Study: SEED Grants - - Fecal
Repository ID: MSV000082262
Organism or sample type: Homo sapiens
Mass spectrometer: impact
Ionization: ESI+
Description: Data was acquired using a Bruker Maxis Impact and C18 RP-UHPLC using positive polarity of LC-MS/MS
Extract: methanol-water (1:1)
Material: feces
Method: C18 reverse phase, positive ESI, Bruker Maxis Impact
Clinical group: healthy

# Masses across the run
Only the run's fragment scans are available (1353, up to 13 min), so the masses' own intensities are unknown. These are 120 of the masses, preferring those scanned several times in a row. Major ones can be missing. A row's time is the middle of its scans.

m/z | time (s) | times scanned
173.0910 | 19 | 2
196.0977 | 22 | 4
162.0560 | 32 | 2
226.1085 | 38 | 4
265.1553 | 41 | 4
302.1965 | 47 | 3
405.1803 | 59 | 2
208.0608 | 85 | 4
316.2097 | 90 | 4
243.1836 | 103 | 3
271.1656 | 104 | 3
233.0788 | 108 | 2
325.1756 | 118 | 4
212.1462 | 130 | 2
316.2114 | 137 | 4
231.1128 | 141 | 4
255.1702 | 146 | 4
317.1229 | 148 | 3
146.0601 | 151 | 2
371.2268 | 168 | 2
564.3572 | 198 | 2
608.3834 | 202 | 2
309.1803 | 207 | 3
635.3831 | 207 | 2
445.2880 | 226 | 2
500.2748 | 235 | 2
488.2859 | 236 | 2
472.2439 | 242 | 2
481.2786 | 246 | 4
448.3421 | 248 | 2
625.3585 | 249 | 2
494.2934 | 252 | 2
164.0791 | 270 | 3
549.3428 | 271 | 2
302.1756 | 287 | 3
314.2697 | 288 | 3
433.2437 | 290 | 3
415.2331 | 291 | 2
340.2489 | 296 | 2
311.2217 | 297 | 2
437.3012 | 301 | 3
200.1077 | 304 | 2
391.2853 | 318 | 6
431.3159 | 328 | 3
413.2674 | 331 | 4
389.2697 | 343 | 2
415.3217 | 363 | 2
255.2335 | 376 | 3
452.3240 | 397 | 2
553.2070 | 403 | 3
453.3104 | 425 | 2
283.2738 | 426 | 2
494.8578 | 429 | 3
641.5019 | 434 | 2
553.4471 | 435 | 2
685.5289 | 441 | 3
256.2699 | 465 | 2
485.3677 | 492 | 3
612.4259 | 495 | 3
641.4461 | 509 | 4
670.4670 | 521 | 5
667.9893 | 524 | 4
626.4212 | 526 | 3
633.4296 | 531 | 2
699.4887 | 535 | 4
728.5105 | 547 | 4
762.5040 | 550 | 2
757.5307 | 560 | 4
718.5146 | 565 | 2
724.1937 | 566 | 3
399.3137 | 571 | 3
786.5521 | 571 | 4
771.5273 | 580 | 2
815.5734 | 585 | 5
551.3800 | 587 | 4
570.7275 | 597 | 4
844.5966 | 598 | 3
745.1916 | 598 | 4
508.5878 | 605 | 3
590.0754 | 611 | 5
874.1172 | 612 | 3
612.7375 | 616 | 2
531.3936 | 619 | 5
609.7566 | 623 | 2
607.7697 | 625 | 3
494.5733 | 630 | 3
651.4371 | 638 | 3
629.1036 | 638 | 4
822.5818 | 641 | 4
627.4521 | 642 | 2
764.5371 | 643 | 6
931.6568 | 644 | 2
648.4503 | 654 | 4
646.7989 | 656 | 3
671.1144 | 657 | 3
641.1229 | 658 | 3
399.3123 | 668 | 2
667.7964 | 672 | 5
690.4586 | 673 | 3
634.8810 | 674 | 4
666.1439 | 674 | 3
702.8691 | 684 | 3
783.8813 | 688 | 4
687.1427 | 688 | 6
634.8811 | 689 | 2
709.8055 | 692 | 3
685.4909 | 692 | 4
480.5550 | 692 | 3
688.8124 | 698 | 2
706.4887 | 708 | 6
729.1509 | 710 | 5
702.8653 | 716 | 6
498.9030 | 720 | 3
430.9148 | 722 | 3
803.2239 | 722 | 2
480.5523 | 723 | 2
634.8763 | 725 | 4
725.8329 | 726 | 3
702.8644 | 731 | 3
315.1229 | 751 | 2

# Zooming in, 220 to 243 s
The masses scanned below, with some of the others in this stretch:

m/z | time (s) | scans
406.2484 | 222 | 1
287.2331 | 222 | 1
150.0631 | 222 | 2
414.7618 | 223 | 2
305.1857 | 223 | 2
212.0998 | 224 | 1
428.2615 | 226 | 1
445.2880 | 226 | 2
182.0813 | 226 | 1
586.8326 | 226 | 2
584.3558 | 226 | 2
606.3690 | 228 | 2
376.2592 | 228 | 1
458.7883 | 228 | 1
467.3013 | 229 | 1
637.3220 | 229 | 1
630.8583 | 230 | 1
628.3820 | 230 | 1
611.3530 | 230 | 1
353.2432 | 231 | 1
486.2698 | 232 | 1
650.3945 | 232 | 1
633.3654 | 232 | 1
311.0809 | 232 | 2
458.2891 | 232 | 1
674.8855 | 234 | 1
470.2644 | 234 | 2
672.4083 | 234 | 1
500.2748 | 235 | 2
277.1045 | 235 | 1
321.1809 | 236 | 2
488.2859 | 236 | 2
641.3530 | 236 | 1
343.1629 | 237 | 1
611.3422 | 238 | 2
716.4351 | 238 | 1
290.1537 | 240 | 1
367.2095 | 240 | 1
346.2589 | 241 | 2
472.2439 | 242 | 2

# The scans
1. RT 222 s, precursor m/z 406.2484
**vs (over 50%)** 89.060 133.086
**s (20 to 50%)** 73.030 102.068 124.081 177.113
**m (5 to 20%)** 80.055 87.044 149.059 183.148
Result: By mass alone: 89.060 C4H9O2+, 87.044 C4H7O2+, 73.030 C3H5O2+. Often a marker: 89.060 (polyethylene glycol unit); isomers are possible.

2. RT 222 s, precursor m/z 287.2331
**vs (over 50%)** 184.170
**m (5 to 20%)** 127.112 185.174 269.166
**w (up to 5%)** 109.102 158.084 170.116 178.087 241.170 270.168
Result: Likely carboxymethyl-dimethyl-[3-(octanoylamino)propyl]azanium, CCCCCCCC(=O)NCCC[N+](C)(C)CC(=O)[O-] (C15H30N2O3, [M+H]+). Confidence 0.80.
Ranked candidates for C15H30N2O3 [M+H]+: 80% carboxymethyl-dimethyl-[3-(octanoylamino)propyl]azanium, CCCCCCCC(=O)NCCC[N+](C)(C)CC(=O)[O-]; 20% something else
Assigned peaks: 127.112 = C8H15O+ (*C(=O)CCCCCCC); 184.170 = C11H22NO+ (*CCCNC(=O)CCCCCCC)

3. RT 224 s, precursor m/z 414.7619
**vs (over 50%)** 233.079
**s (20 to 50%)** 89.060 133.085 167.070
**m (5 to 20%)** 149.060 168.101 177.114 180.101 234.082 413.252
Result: By mass alone: 89.060 C4H9O2+. Often a marker: 89.060 (polyethylene glycol unit); isomers are possible.

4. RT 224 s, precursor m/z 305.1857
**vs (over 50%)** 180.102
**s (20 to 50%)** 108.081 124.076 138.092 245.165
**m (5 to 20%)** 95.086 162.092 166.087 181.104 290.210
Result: The ion is C17H25N2O3+. Confidence 0.98.
Assigned peaks: 95.086 = C7H11+; 108.081 = C7H10N+; 124.076 = C7H10NO+; 138.092 = C8H12NO+; 162.092 = C10H12NO+; 166.087 = C9H12NO2+; 180.102 = C10H14NO2+; 245.165 = C15H21N2O+

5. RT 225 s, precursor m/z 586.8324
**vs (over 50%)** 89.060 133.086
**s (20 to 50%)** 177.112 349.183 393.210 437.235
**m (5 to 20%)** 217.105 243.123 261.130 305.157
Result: By mass alone: 89.060 C4H9O2+. Often a marker: 89.060 (polyethylene glycol unit); isomers are possible.

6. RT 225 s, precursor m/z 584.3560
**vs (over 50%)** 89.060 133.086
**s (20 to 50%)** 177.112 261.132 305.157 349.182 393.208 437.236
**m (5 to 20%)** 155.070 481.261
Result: By mass alone: 89.060 C4H9O2+. Often a marker: 89.060 (polyethylene glycol unit); isomers are possible. Tentative formulas, best first: C32H51NNaO7+, score 0.11; C34H50NO7+, score 0.10.

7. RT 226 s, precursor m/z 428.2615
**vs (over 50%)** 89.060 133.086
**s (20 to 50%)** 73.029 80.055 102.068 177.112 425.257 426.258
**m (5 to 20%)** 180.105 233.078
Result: By mass alone: 89.060 C4H9O2+, 73.029 C3H5O2+. Often a marker: 89.060 (polyethylene glycol unit); isomers are possible.

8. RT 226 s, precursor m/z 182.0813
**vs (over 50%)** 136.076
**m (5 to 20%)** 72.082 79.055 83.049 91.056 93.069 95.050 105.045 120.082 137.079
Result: C9H12NO3+; most likely C9H11NO3 as [M+H]+. No structure assigned. Confidence 0.84.
Assigned peaks: 79.055 = C6H7+; 83.049 = C5H7O+; 91.056 = C7H7+; 93.069 = C7H9+; 95.050 = C6H7O+; 120.082 = C8H10N+; 136.076 = C8H10NO+

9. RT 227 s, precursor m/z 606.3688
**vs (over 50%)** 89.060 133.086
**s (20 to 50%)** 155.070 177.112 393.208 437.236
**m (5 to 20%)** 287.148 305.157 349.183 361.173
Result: By mass alone: 89.060 C4H9O2+. Often a marker: 89.060 (polyethylene glycol unit); isomers are possible.

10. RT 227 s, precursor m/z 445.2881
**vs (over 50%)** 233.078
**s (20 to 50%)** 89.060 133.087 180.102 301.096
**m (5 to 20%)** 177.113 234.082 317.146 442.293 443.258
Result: By mass alone: 89.060 C4H9O2+. Often a marker: 89.060 (polyethylene glycol unit); isomers are possible.

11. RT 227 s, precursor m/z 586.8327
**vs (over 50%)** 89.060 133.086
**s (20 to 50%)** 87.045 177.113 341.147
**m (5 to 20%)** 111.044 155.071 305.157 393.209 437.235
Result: By mass alone: 89.060 C4H9O2+, 87.045 C4H7O2+. Often a marker: 89.060 (polyethylene glycol unit); isomers are possible.

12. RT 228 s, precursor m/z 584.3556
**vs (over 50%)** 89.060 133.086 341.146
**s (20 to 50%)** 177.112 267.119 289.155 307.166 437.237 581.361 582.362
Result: By mass alone: 89.060 C4H9O2+. Often a marker: 89.060 (polyethylene glycol unit); isomers are possible.

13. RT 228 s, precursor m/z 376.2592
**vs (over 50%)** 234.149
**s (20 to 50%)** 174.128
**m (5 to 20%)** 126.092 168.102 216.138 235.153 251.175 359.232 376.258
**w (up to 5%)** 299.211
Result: C21H34N3O3+; most likely C21H33N3O3 as [M+H]+. No structure assigned. Confidence 0.93.
Assigned peaks: 126.092 = C7H12NO+; 168.102 = C9H14NO2+; 174.128 = C12H16N+; 216.138 = C14H18NO+; 234.149 = C14H20NO2+; 251.175 = C14H23N2O2+; 359.232 = C21H31N2O3+; 376.258 = C21H34N3O3+ (precursor)

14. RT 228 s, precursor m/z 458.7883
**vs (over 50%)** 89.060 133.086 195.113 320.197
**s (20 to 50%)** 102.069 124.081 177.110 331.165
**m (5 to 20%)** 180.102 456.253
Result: By mass alone: 89.060 C4H9O2+. Often a marker: 89.060 (polyethylene glycol unit); isomers are possible.

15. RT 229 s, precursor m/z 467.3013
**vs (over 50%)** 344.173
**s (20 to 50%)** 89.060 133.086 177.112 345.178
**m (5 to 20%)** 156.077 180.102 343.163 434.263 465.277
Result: By mass alone: 89.060 C4H9O2+. Often a marker: 89.060 (polyethylene glycol unit); isomers are possible.

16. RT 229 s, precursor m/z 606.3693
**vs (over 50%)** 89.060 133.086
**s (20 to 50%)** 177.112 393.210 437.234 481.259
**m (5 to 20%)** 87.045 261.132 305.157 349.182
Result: By mass alone: 89.060 C4H9O2+, 87.045 C4H7O2+. Often a marker: 89.060 (polyethylene glycol unit); isomers are possible.

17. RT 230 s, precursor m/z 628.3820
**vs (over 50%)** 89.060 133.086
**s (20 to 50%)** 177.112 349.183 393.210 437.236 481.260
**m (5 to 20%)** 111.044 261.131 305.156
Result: By mass alone: 89.060 C4H9O2+. Often a marker: 89.060 (polyethylene glycol unit); isomers are possible. Tentative formulas, best first: C36H54NO8+, score 0.08.

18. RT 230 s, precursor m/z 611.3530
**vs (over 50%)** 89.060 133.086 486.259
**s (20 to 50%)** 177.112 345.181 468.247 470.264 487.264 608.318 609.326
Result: By mass alone: 89.060 C4H9O2+. Often a marker: 89.060 (polyethylene glycol unit); isomers are possible.

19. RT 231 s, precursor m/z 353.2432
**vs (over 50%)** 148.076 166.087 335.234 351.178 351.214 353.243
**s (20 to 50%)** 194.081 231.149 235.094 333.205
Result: C19H33N2O4+; most likely C19H32N2O4 as [M+H]+. No structure assigned. This scan alone may not settle the call. Confidence 0.87.
Assigned peaks: 148.076 = C9H10NO+; 166.087 = C9H12NO2+; 194.081 = C10H12NO3+; 335.234 = C19H31N2O3+; 353.243 = C19H33N2O4+ (precursor)

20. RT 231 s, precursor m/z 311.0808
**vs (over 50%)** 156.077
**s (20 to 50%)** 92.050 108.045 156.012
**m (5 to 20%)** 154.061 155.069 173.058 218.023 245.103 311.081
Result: The ion is C12H15N4O4S+. Confidence 1.00.
Assigned peaks: 92.050 = C6H6N+; 108.045 = C6H6NO+; 154.061 = C6H8N3O2+; 156.012 = C6H6NO2S+; 156.077 = C6H10N3O2+; 218.023 = C6H8N3O4S+; 245.103 = C12H13N4O2+; 311.081 = C12H15N4O4S+ (precursor)

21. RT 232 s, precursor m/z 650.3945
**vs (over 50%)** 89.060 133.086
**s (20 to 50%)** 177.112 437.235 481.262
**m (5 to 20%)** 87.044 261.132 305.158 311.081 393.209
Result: By mass alone: 89.060 C4H9O2+, 87.044 C4H7O2+. Often a marker: 89.060 (polyethylene glycol unit); isomers are possible.

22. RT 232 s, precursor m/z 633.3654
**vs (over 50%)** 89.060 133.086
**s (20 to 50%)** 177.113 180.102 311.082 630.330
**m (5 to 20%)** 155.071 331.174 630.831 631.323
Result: By mass alone: 89.060 C4H9O2+. Often a marker: 89.060 (polyethylene glycol unit); isomers are possible.

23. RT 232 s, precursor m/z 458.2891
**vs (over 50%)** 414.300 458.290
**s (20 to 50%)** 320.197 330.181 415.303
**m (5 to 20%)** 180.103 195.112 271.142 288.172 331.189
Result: Tentative composition C27H40NO5+. This scan alone may not settle the call. Confidence 0.83.
Assigned peaks: 180.103 = C10H14NO2+; 331.189 = C20H27O4+; 414.300 = C26H40NO3+; 458.290 = C27H40NO5+ (precursor)

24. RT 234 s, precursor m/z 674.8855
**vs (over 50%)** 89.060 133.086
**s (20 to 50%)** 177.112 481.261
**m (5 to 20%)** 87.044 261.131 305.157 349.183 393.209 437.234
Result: By mass alone: 89.060 C4H9O2+, 87.044 C4H7O2+. Often a marker: 89.060 (polyethylene glycol unit); isomers are possible.

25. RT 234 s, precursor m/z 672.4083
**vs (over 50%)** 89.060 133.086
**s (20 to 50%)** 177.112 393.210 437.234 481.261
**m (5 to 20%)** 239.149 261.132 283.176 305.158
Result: By mass alone: 89.060 C4H9O2+. Often a marker: 89.060 (polyethylene glycol unit); isomers are possible. Tentative formulas, best first: C38H58NO9+, score 0.08.

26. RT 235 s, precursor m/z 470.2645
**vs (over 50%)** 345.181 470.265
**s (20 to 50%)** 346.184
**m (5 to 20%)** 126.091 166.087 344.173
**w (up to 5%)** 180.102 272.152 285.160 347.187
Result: Tentative formulas, best first: C26H36N3O5+, score 0.10.

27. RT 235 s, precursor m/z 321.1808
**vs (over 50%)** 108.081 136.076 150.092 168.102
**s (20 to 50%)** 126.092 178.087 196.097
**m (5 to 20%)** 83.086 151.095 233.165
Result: C17H25N2O4+; most likely C17H24N2O4 as [M+H]+. No structure assigned. Confidence 0.91.
Assigned peaks: 83.086 = C6H11+; 108.081 = C7H10N+; 126.092 = C7H12NO+; 136.076 = C8H10NO+; 150.092 = C9H12NO+; 168.102 = C9H14NO2+; 178.087 = C10H12NO2+; 196.097 = C10H14NO3+; 233.165 = C14H21N2O+

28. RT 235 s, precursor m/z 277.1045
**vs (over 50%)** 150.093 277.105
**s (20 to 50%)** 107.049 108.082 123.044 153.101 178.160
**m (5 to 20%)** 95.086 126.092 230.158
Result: By mass alone: 108.082 C7H10N+, 95.086 C7H11+.

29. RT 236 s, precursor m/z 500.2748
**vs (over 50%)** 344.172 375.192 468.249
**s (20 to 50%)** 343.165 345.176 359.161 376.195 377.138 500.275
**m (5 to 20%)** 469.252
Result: Losses from the precursor: CH4O to 468.249. Tentative formulas, best first: C27H38N3O6+, score 0.15.

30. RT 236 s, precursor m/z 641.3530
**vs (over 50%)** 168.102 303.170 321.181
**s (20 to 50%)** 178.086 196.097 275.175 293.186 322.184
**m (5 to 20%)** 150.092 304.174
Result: Comes out with scan 27, and the two masses fit one molecule, C17H24N2O4, as [M+H]+ there and [2M+H]+ here. So this ion is probably C34H49N4O8+.
Assigned peaks: 150.092 = C9H12NO+; 168.102 = C9H14NO2+; 178.086 = C10H12NO2+; 196.097 = C10H14NO3+; 275.175 = C16H23N2O2+

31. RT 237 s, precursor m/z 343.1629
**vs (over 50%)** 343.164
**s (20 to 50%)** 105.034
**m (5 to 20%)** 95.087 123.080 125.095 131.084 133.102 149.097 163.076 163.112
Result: Appears at about the same time as scan 27, and together they fit one molecule, C17H24N2O4, as [M+H]+ there and [M+Na]+ here. The ion is then C17H24N2NaO4+.
Assigned peaks: 95.087 = C7H11+; 105.034 = C7H5O+; 125.095 = C6H14NaO+; 133.102 = C10H13+; 149.097 = C10H13O+; 163.076 = C10H11O2+; 163.112 = C11H15O+; 343.164 = C17H24N2NaO4+ (precursor)

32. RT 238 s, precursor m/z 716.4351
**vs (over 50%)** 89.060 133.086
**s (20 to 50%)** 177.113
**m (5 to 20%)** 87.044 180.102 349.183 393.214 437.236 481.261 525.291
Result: By mass alone: 89.060 C4H9O2+, 87.044 C4H7O2+. Often a marker: 89.060 (polyethylene glycol unit); isomers are possible. Tentative formulas, best first: C40H62NO10+, score 0.11; C38H63NNaO10+, score 0.11.

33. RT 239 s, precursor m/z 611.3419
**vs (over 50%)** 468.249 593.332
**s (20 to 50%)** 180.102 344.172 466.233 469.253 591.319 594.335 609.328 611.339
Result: C33H47N4O7+; most likely C33H46N4O7 as [M+H]+. No structure assigned. Confidence 0.94.
Ranked candidates for C33H46N4O7 [M+H]+: 6% CCC1C(C=C2NC(Cc3[nH]c(CC4NC(=O)C(C(C)O)=C4C)c(C)c3CCC(=O)O)=C(CCC(=O)O)C2C)NC(=O)C1C; 6% CC=C1C(O)NC(Cc2[nH]c(C=c3[nH]c(=C(O)C4NC(=O)C(C)C4CC)c(C)c3CCC(=O)O)c(CCC(=O)O)c2C)C1C; 88% something else
Assigned peaks: 180.102 = C10H14NO2+; 344.172 = C16H26NO7+; 466.233 = C26H32N3O5+; 468.249 = C26H34N3O5+; 593.332 = C33H45N4O6+

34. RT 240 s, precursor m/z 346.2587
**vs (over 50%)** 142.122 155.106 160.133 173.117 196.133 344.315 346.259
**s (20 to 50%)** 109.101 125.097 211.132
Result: C18H36NO5+; most likely C18H35NO5 as [M+H]+. No structure assigned. This scan alone may not settle the call. Confidence 0.83.
Assigned peaks: 109.101 = C8H13+; 125.097 = C8H13O+; 142.122 = C8H16NO+; 155.106 = C9H15O2+; 160.133 = C8H18NO2+; 173.117 = C9H17O3+; 346.259 = C18H36NO5+ (precursor)

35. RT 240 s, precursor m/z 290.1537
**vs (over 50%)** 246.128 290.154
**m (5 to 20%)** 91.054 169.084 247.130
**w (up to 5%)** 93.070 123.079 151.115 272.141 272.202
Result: Tentative composition C20H20NO+. Confidence 0.88.
Assigned peaks: 91.054 = C7H7+; 93.070 = C7H9+; 123.079 = C8H11O+; 246.128 = C18H16N+; 290.154 = C20H20NO+ (precursor)

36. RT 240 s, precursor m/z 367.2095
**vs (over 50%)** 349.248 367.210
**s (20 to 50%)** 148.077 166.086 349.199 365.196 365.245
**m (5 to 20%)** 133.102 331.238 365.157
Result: Tentative composition C18H32NaO6+. This spectrum alone may not be enough to confirm it.

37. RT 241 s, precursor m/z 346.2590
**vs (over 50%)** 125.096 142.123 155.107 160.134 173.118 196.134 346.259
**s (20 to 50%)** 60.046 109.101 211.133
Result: C18H36NO5+; most likely C18H35NO5 as [M+H]+. No structure assigned. Confidence 0.86.
Assigned peaks: 109.101 = C8H13+; 125.096 = C8H13O+; 142.123 = C8H16NO+; 155.107 = C9H15O2+; 160.134 = C8H18NO2+; 173.118 = C9H17O3+; 346.259 = C18H36NO5+ (precursor)

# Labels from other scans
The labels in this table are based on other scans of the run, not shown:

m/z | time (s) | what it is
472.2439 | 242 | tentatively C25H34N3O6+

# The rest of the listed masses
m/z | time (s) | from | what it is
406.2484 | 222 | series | likely an ethoxylated polymer, in a series 44.026 Da apart in neutral mass
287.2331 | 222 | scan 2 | likely carboxymethyl-dimethyl-[3-(octanoylamino)propyl]azanium, C15H30N2O3 [M+H]+, usually a lab contaminant
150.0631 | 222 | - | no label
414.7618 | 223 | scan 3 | no label
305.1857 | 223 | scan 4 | C17H25N2O3+
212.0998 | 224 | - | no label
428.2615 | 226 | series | likely an ethoxylated polymer, in a series 44.026 Da apart in neutral mass
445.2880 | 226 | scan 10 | no label
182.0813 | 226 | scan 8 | probably C9H11NO3 [M+H]+
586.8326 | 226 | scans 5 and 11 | no label
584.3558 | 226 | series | likely an ethoxylated polymer, in a series 44.026 Da apart in neutral mass
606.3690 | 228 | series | likely an ethoxylated polymer, in a series 44.026 Da apart in neutral mass
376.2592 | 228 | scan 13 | probably C21H33N3O3 [M+H]+
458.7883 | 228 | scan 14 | no label
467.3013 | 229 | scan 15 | no label
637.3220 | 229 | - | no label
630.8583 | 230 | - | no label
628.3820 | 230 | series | likely an ethoxylated polymer, in a series 44.026 Da apart in neutral mass
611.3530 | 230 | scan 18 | no label
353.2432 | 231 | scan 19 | probably C19H32N2O4 [M+H]+
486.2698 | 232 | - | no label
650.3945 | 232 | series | likely an ethoxylated polymer, in a series 44.026 Da apart in neutral mass
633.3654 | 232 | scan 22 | no label
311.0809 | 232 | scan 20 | C12H15N4O4S+
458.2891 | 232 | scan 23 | tentatively C27H40NO5+
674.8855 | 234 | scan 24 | no label
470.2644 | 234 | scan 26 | no label
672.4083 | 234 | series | likely an ethoxylated polymer, in a series 44.026 Da apart in neutral mass
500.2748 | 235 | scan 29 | no label
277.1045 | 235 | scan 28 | no label
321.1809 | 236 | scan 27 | probably C17H24N2O4 [M+H]+
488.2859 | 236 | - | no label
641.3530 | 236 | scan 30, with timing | probably [2M+H]+ of the molecule that gives 321.1809 (C17H24N2O4)
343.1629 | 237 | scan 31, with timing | probably [M+Na]+ of the molecule that gives 321.1809 (C17H24N2O4)
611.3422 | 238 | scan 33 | probably C33H46N4O7 [M+H]+
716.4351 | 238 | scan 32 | no label
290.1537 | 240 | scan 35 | tentatively C20H20NO+
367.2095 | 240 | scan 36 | tentatively C18H32NaO6+
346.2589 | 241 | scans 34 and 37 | probably C18H35NO5 [M+H]+

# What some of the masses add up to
- At 236 s, 3 masses probably come from one molecule, C17H24N2O4: 321.1809 [M+H]+, 343.1629 [M+Na]+ and 641.3530 [2M+H]+.